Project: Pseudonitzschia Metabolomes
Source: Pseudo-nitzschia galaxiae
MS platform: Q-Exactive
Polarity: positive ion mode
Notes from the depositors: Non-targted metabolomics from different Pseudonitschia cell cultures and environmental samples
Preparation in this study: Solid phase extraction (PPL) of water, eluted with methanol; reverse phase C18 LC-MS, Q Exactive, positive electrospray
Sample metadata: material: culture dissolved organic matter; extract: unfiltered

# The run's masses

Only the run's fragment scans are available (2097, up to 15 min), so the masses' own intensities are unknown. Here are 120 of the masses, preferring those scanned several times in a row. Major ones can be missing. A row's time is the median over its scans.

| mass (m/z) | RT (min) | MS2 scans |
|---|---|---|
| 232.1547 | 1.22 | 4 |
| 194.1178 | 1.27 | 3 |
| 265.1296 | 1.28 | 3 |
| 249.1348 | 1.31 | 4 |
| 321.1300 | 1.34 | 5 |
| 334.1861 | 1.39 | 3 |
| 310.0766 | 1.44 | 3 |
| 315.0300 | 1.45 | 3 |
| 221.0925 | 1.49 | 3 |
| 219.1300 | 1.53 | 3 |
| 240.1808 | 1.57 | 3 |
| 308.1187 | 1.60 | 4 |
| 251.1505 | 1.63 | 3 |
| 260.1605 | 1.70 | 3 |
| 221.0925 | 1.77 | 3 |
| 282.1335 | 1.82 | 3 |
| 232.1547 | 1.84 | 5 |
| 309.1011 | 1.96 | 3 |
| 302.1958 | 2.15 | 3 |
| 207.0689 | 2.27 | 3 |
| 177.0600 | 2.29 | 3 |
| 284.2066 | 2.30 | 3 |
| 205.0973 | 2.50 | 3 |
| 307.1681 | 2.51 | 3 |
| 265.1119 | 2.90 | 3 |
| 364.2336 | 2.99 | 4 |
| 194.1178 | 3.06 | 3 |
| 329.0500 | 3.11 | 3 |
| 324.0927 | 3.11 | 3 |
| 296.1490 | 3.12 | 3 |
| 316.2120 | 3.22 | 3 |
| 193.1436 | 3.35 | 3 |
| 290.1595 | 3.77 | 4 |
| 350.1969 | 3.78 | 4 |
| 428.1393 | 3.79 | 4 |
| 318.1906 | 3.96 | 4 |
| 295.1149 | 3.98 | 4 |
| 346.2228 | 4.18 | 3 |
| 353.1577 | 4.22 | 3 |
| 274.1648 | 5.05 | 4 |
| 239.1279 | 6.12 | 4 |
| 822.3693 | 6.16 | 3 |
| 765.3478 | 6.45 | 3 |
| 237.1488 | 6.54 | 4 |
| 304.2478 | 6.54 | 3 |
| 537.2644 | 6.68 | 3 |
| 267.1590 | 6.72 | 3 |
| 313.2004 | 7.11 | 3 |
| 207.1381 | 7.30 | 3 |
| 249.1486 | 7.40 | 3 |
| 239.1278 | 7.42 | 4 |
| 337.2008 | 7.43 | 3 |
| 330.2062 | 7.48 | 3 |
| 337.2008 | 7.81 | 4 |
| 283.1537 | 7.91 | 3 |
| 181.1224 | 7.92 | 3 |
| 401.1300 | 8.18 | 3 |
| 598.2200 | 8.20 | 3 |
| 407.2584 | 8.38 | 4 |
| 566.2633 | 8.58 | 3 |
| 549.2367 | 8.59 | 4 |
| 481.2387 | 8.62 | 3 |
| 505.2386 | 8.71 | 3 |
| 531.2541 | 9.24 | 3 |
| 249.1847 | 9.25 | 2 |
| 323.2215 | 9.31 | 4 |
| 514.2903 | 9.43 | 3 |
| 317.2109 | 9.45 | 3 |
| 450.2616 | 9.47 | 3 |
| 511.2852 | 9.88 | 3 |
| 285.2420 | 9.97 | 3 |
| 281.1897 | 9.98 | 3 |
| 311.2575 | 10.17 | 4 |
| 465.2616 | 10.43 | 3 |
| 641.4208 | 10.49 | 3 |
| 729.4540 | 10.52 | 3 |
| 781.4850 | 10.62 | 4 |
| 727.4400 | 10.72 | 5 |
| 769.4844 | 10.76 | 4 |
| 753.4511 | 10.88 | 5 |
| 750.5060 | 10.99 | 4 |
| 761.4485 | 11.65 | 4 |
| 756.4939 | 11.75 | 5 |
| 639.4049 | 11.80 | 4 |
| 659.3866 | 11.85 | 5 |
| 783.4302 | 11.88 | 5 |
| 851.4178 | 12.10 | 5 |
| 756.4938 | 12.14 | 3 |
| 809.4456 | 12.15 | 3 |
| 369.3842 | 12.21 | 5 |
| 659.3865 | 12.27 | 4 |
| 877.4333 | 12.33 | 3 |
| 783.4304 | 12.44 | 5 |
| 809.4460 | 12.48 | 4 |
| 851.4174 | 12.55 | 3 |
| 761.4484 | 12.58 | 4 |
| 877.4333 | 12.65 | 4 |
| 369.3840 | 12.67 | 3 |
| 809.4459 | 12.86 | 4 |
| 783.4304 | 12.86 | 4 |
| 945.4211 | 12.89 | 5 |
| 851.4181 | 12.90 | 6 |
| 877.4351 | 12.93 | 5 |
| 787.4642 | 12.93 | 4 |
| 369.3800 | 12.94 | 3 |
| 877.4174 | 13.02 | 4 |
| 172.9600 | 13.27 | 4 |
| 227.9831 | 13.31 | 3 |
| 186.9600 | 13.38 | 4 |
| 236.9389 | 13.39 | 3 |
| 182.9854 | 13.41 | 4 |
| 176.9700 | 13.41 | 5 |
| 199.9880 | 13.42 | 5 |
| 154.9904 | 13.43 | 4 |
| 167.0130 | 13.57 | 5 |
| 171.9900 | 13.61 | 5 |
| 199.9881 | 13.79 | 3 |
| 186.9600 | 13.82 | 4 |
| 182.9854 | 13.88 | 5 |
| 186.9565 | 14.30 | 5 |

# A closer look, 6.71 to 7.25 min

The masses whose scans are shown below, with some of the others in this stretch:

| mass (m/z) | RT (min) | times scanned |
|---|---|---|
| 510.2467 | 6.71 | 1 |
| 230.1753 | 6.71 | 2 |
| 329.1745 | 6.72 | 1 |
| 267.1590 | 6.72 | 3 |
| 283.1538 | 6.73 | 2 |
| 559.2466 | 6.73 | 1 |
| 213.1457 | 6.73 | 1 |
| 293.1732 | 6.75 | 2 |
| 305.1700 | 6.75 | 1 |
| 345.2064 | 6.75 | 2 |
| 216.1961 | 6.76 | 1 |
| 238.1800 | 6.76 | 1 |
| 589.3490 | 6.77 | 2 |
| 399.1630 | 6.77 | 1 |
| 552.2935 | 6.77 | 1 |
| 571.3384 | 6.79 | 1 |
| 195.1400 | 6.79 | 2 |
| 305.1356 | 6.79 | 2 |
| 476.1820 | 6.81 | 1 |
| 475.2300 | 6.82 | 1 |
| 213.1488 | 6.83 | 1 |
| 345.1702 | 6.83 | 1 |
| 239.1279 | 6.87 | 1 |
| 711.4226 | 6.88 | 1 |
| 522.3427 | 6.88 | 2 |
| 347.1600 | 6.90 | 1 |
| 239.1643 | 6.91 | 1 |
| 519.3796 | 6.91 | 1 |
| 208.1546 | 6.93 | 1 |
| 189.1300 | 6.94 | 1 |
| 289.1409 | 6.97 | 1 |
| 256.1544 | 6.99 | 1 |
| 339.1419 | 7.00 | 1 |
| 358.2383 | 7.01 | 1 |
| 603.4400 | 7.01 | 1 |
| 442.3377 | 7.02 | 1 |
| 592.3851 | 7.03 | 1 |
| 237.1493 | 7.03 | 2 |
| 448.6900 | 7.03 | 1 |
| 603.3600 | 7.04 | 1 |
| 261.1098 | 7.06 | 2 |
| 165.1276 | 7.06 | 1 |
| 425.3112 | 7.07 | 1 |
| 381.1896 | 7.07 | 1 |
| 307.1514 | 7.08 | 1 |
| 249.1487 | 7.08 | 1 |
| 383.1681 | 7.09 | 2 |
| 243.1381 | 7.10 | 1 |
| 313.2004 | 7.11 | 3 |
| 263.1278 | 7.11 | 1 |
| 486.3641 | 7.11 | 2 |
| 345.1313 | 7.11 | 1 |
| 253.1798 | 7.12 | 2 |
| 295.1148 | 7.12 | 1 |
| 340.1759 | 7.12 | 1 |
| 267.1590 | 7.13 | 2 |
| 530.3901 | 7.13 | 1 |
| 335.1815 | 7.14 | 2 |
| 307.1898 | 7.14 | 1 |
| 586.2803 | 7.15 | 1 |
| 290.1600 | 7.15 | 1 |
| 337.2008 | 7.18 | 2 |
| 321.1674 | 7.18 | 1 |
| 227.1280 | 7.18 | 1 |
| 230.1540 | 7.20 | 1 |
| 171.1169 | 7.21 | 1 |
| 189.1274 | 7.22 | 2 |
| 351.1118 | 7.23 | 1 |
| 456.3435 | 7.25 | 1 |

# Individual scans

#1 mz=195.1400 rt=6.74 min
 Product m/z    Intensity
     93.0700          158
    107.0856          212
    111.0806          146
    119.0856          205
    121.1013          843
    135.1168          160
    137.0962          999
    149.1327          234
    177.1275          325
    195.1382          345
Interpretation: Ion formula C12H19O2+; adduct and structure open.

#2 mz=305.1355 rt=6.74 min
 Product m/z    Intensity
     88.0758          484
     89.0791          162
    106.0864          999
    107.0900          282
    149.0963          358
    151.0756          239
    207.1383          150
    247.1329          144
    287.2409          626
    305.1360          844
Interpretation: Tentative composition C15H22NaO5+. This scan alone may not settle the call. Some main peaks are unassigned, so the spectrum may be mixed.

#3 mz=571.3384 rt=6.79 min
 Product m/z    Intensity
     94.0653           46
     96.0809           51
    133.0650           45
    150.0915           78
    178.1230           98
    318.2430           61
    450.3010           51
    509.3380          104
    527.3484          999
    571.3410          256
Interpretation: Assigned ions: 527.3484 C31H47N2O5+, 509.3380 C31H45N2O4+, 178.1230 C11H16NO+. C32H47N2O7+; most likely C32H46N2O7 as [M+H]+. No structure assigned.

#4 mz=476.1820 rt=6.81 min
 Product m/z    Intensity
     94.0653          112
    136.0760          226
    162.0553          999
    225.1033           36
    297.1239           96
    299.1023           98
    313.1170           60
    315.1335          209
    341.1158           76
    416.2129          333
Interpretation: Tentative composition C26H26N3O6+.

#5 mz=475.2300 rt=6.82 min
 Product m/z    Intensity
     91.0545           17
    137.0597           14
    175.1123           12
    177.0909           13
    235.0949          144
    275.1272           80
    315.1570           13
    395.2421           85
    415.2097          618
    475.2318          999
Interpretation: C24H36NaO8+; most likely C24H36O8 as [M+Na]+. No structure assigned.
Candidates for C24H36O8 [M+Na]+, with the chance of each:
Botcinin J, CCCCCCC(=O)C=CC(=O)OC1C(C)OC2(C)C(OC(C)=O)C(C)C(=O)OC2C1C: 0.06
Forskolin J, C=CC1(C)CC(=O)C2(O)C(C)(O1)C(OC(C)=O)C(OC(C)=O)C1C(C)(C)CCC(O)C12C: 0.04
something else: 0.90

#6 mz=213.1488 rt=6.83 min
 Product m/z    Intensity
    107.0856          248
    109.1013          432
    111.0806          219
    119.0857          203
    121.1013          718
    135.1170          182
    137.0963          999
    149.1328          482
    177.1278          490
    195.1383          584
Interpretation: Peaks explained: 195.1383 C12H19O2+, 137.0963 C9H13O+, 121.1013 C9H13+. C12H21O3+; most likely C12H20O3 as [M+H]+. No structure assigned.

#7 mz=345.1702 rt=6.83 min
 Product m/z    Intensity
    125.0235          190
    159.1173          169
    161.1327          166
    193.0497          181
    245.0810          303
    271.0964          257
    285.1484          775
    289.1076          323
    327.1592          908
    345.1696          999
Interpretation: Ion formula C20H25O5+; adduct and structure open.

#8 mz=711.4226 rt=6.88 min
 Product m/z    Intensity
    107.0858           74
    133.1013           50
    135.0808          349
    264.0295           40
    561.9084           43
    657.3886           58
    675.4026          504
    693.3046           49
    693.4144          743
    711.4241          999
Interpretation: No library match. Formula: undetermined. Precursor loses 2 H2O to 675.4026. Small ions: 135.0808 C9H11O+, 133.1013 C10H13+, 107.0858 C8H11+.

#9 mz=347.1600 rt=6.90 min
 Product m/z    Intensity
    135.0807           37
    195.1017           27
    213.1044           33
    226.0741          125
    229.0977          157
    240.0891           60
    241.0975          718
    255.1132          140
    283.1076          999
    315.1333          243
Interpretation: C18H23N2O5+; most likely C18H22N2O5 as [M+H]+. No structure assigned.

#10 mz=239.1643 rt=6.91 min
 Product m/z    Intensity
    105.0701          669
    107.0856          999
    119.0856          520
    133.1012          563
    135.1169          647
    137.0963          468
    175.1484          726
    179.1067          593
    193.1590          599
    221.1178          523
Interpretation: Fragments: 175.1484 C13H19+, 135.1169 C10H15+, 107.0856 C8H11+, 105.0701 C8H9+. C14H23O3+; most likely C14H22O3 as [M+H]+. No structure assigned.

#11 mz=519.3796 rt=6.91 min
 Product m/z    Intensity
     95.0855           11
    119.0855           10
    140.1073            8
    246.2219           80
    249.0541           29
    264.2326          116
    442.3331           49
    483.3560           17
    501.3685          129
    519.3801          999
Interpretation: Ion formula C30H51N2O5+; adduct and structure open.

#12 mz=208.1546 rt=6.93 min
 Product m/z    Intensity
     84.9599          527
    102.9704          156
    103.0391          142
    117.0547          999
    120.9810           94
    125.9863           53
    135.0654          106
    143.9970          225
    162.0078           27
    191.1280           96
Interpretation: Assigned ions: 191.1280 C9H19O4+, 135.0654 C5H11O4+, 103.0391 C4H7O3+. C9H22NO4+; most likely C9H18O4 as [M+NH4]+. No structure assigned. Some main peaks are unassigned, so the spectrum may be mixed.

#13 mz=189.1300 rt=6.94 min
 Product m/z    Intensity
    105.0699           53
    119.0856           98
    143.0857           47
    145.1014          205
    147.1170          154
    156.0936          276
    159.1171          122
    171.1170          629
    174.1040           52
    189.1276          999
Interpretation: C13H17O+; most likely C13H16O as [M+H]+. No structure assigned.

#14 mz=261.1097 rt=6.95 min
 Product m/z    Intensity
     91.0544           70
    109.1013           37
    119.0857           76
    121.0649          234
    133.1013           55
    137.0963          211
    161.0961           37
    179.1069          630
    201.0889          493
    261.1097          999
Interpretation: Assigned product ions: 201.0889 C11H14NaO2+, 179.1069 C11H15O2+, 137.0963 C9H13O+, 121.0649 C8H9O+, 119.0857 C9H11+, 91.0544 C7H7+. C13H18NaO4+; most likely C13H18O4 as [M+Na]+. No structure assigned.

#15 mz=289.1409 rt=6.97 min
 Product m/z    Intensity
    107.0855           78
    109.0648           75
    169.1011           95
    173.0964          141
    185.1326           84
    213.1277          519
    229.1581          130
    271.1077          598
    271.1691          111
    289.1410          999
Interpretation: C15H22NaO4+; most likely C15H22O4 as [M+Na]+. No structure assigned. This scan alone may not settle the call.

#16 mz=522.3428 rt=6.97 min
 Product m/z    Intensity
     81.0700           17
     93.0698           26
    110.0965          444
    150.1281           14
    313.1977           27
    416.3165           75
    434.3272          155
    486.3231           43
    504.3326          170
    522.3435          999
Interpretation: Assigned ions: 504.3326 C29H46NO6+, 486.3231 C29H44NO5+, 434.3272 C26H44NO4+, 416.3165 C26H42NO3+, 110.0965 C7H12N+, 93.0698 C7H9+. Ion formula C29H48NO7+; adduct and structure open.

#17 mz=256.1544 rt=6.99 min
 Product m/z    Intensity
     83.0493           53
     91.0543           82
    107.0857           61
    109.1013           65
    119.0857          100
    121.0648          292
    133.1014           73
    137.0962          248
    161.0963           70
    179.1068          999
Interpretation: Appears at about the same time as scan 14, and the two masses fit one molecule, C13H18O4, as [M+Na]+ there and [M+NH4]+ here. So this ion is probably C13H22NO4+.

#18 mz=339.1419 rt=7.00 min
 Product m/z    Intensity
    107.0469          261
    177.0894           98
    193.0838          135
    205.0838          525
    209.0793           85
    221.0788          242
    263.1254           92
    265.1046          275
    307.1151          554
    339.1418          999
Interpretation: Tentative composition C15H24NaO7+. This scan alone may not settle the call.

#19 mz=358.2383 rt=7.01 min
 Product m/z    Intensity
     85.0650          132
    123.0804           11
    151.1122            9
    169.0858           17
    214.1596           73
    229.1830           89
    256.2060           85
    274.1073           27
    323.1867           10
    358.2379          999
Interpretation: Assigned ions: 256.2060 C18H26N+, 214.1596 C15H20N+, 169.0858 C9H13O3+, 85.0650 C5H9O+. Tentative composition C22H32NO3+.

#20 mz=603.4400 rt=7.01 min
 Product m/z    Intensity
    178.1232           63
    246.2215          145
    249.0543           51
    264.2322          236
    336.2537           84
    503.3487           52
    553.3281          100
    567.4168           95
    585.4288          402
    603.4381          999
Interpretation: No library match. Formula: undetermined. Precursor loses H2O to 585.4288.

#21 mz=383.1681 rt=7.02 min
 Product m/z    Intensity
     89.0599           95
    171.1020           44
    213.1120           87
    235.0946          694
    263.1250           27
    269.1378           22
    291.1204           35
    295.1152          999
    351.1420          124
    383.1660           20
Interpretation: C17H28NaO8+; most likely C17H28O8 as [M+Na]+. No structure assigned.

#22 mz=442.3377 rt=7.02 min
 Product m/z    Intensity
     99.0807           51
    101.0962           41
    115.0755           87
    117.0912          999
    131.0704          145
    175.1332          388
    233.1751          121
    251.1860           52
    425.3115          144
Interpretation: Likely PPG (7), CC(O)COC(C)COC(C)COC(C)COC(C)COC(C)COC(C)CO (C21H44O8, [M+NH4]+). Class: Organooxygen compounds.
Candidates for C21H44O8 [M+NH4]+, with the chance of each:
PPG (7), CC(O)COC(C)COC(C)COC(C)COC(C)COC(C)COC(C)CO: 0.76
CC(O)COCC(C)OCC(C)OCC(C)OCC(C)OCC(C)OCC(C)O: 0.04
something else: 0.20

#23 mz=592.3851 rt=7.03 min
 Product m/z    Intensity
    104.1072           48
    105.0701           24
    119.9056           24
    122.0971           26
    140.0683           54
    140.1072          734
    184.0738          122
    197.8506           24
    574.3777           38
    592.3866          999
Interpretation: Tentative composition C33H54NO8+. This scan alone may not settle the call.

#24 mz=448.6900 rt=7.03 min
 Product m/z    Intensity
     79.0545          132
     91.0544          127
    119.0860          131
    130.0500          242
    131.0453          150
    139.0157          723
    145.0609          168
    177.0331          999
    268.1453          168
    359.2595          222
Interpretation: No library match. Formula: undetermined. Small ions: 145.0609 C5H9N2O3+, 130.0500 C5H8NO3+, 119.0860 C9H11+, 91.0544 C7H7+, 79.0545 C6H7+.

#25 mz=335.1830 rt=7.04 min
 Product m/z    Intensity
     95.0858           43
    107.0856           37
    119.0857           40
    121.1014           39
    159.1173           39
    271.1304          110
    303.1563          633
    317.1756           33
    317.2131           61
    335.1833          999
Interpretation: Ion formula C17H28NaO5+; adduct and structure open.

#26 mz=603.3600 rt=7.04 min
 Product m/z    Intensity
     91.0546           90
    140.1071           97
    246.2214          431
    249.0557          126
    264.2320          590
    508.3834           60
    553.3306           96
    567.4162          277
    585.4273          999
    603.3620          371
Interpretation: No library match. Formula: undetermined. Small ions: 140.1071 C8H14NO+, 91.0546 C7H7+.

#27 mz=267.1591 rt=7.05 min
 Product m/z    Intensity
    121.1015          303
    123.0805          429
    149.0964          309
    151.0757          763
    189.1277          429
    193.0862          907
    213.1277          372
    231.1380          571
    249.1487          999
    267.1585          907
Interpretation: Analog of parthenolide (C=C1C(=O)OC2C1CCC(C)=CCCC1(C)OC21); mass difference +18.0106, +H2O. Ion formula C15H23O4+. The link is tentative.

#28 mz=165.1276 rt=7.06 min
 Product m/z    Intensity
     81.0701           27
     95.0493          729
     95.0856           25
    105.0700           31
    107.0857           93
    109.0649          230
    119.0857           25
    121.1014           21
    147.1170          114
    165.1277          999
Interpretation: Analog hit: Cashmeran | CC1C(C)(C)C2=C(C(=O)CCC2)C1(C)C | [M+H]+ | delta -42.0470 | -C3H6. Formula C11H16O, [M+H]+. The scaffold is a hypothesis.

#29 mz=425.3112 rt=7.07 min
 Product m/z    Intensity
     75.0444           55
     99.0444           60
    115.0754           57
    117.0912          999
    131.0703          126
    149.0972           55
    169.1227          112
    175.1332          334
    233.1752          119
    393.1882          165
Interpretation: Comes out with scan 22, and together they fit one molecule, C21H44O8, as [M+NH4]+ there and [M+H]+ here. Tentatively PPG (7), CC(O)COC(C)COC(C)COC(C)COC(C)COC(C)COC(C)CO (C21H44O8, [M+H]+). Class: Organooxygen compounds.
Candidates for C21H44O8 [M+H]+, with the chance of each:
PPG (7), CC(O)COC(C)COC(C)COC(C)COC(C)COC(C)COC(C)CO: 0.62
something else: 0.38

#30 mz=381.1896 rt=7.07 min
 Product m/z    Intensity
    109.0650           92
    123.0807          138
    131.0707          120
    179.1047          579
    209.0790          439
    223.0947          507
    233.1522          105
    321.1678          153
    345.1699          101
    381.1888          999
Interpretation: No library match. Formula: undetermined. Precursor loses 2 H2O to 345.1699, C2H4O2 to 321.1678. Small ions: 131.0707 C6H11O3+, 123.0807 C8H11O+, 109.0650 C7H9O+.

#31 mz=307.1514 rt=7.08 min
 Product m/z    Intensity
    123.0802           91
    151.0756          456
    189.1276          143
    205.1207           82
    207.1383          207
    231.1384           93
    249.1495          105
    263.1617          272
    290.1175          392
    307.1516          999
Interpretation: C15H24NaO5+; most likely C15H24O5 as [M+Na]+. No structure assigned. This scan alone may not settle the call.

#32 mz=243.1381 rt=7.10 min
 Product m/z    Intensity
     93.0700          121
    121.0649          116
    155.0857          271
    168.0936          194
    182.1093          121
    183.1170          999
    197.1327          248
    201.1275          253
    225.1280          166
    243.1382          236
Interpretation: Ion formula C16H19O2+; adduct and structure open.

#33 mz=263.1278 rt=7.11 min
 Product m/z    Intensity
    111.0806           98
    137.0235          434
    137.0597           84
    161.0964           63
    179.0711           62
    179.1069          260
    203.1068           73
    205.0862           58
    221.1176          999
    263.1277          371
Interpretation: Assigned ions: 221.1176 C13H17O3+, 137.0235 C7H5O3+. Ion formula C15H19O4+; adduct and structure open.

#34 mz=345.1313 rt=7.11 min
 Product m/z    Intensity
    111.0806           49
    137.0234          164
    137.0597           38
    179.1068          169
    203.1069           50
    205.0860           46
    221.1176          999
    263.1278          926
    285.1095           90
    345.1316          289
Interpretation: Tentative composition C17H22NaO6+.

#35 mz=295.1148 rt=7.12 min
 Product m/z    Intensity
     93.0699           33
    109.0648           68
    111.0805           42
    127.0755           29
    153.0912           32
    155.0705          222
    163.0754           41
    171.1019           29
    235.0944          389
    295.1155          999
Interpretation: Ion formula C13H20NaO6+; adduct and structure open. Another ion of the same compound would help confirm this.

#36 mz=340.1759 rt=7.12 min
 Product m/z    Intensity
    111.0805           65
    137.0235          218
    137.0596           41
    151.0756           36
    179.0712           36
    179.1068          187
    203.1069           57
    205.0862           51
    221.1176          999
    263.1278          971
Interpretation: C17H26NO6+; most likely C17H22O6 as [M+NH4]+. No structure assigned.

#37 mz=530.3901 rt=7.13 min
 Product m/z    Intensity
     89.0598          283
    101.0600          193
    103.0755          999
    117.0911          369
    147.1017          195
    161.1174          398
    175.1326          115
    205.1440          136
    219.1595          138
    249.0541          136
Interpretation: Fragment formulas: 161.1174 C8H17O3+, 103.0755 C5H11O2+. C25H56NO10+; most likely C25H52O10 as [M+NH4]+. No structure assigned. Class: Organooxygen compounds.

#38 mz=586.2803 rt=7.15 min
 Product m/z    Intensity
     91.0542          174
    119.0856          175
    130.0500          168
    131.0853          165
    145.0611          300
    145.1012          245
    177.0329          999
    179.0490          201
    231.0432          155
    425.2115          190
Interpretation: Assigned ions: 145.1012 C11H13+, 145.0611 C5H9N2O3+. Tentative composition C27H44N3O9S+.

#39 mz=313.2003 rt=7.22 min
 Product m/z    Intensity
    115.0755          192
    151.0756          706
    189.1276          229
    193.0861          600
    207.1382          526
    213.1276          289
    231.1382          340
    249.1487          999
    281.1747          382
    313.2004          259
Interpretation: Peaks explained: 281.1747 C16H25O4+, 249.1487 C15H21O3+, 231.1382 C15H19O2+, 213.1276 C15H17O+, 207.1382 C13H19O2+, 151.0756 C9H11O2+. C17H29O5+; most likely C17H28O5 as [M+H]+. No structure assigned.
Candidates for C17H28O5 [M+H]+, with the chance of each:
Arteether, CCOC1OC2OC3(C)CCC4C(C)CCC(C1C)C24OO3: 0.11
methyl 9-(2-methoxy-3,4-dimethyl-5-oxofuran-2-yl)nonanoate, COC(=O)CCCCCCCCC1(OC)OC(=O)C(C)=C1C: 0.10
something else: 0.79

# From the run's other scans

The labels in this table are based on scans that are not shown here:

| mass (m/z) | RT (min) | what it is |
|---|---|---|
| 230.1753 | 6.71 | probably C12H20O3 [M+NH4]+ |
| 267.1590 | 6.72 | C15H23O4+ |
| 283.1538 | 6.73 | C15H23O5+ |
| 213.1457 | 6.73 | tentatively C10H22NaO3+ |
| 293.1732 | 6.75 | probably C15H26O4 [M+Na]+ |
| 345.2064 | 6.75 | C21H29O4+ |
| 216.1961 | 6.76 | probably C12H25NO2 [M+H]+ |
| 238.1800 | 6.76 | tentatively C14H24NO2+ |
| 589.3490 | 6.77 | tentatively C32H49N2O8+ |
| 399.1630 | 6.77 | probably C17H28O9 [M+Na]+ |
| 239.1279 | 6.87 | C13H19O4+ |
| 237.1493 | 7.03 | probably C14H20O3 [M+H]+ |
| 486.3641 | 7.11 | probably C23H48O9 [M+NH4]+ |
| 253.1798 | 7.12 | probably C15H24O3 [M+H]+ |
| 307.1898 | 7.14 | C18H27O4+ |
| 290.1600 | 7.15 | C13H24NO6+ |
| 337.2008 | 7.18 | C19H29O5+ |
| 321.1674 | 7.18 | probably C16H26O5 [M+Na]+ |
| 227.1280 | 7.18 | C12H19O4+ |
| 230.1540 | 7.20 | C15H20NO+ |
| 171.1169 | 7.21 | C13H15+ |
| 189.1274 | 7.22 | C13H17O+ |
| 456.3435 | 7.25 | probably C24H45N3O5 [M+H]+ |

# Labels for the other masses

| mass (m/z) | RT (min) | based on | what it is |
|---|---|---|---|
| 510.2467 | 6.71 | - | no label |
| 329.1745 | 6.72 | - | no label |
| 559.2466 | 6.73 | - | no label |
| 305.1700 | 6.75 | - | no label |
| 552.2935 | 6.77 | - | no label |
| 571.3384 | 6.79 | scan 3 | probably C32H46N2O7 [M+H]+ |
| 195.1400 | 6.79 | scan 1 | C12H19O2+ |
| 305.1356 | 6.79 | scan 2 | tentatively C15H22NaO5+ (the spectrum may be mixed) |
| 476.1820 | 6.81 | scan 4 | tentatively C26H26N3O6+ |
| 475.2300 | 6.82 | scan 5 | probably C24H36O8 [M+Na]+ |
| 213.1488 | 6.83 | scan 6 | probably C12H20O3 [M+H]+ |
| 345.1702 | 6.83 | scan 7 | C20H25O5+ |
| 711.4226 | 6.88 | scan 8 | no label |
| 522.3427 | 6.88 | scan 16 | C29H48NO7+ |
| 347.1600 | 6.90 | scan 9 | probably C18H22N2O5 [M+H]+ |
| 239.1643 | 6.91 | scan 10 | probably C14H22O3 [M+H]+ |
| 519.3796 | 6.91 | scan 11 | C30H51N2O5+ |
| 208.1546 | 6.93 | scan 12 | probably C9H18O4 [M+NH4]+ (the spectrum may be mixed) |
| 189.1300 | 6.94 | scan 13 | probably C13H16O [M+H]+ |
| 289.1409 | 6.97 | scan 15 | probably C15H22O4 [M+Na]+ |
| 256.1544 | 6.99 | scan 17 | probably C13H18O4 [M+NH4]+ |
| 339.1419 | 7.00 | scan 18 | tentatively C15H24NaO7+ |
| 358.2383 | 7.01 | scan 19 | tentatively C22H32NO3+ |
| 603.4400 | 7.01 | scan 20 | no label |
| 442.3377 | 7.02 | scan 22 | likely PPG (7), C21H44O8 [M+NH4]+, usually a lab contaminant |
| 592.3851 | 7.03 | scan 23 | tentatively C33H54NO8+ |
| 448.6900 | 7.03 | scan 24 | no label |
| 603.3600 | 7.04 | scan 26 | no label |
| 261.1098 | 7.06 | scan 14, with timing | probably [M+Na]+ of the molecule that gives 256.1544 (C13H18O4) |
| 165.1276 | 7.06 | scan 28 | probably C11H16O [M+H]+ |
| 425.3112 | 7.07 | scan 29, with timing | probably [M+H]+ of the molecule that gives 442.3377 (likely PPG (7)), usually a lab contaminant |
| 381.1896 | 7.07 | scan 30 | no label |
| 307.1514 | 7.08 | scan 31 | probably C15H24O5 [M+Na]+ |
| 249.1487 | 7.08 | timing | probably [M+H-2H2O]+ of the molecule that gives 307.1514 (C15H24O5) |
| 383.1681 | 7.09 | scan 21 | probably C17H28O8 [M+Na]+ |
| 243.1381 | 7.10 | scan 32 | C16H19O2+ |
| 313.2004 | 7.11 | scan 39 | probably C17H28O5 [M+H]+ |
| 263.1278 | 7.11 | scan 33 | C15H19O4+ |
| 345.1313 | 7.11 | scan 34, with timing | probably [M+Na]+ of the molecule that gives 340.1759 (C17H22O6) |
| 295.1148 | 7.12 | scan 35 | probably C13H20NaO6+ |
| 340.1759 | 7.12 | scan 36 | probably C17H22O6 [M+NH4]+ |
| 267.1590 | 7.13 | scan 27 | C15H23O4+ |
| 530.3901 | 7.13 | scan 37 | probably C25H52O10 [M+NH4]+ |
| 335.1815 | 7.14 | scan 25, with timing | probably [M+Na]+ of the molecule that gives 313.2004 (C17H28O5) |
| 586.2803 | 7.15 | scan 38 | tentatively C27H44N3O9S+ |
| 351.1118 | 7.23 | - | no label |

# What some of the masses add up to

- At 6.99 min, 2 masses probably come from one molecule, C13H18O4: 256.1544 [M+NH4]+ and 261.1098 [M+Na]+.
- At 7.02 min, 2 masses probably come from one molecule, likely PPG (7) (C21H44O8), usually a lab contaminant: 442.3377 [M+NH4]+ and 425.3112 [M+H]+.
- At 7.08 min, 2 masses probably come from one molecule, C15H24O5: 307.1514 [M+Na]+ and 249.1487 [M+H-2H2O]+.
- At 7.11 min, 2 masses probably come from one molecule, C17H28O5: 313.2004 [M+H]+ and 335.1815 [M+Na]+.
- At 7.12 min, 2 masses probably come from one molecule, C17H22O6: 340.1759 [M+NH4]+ and 345.1313 [M+Na]+.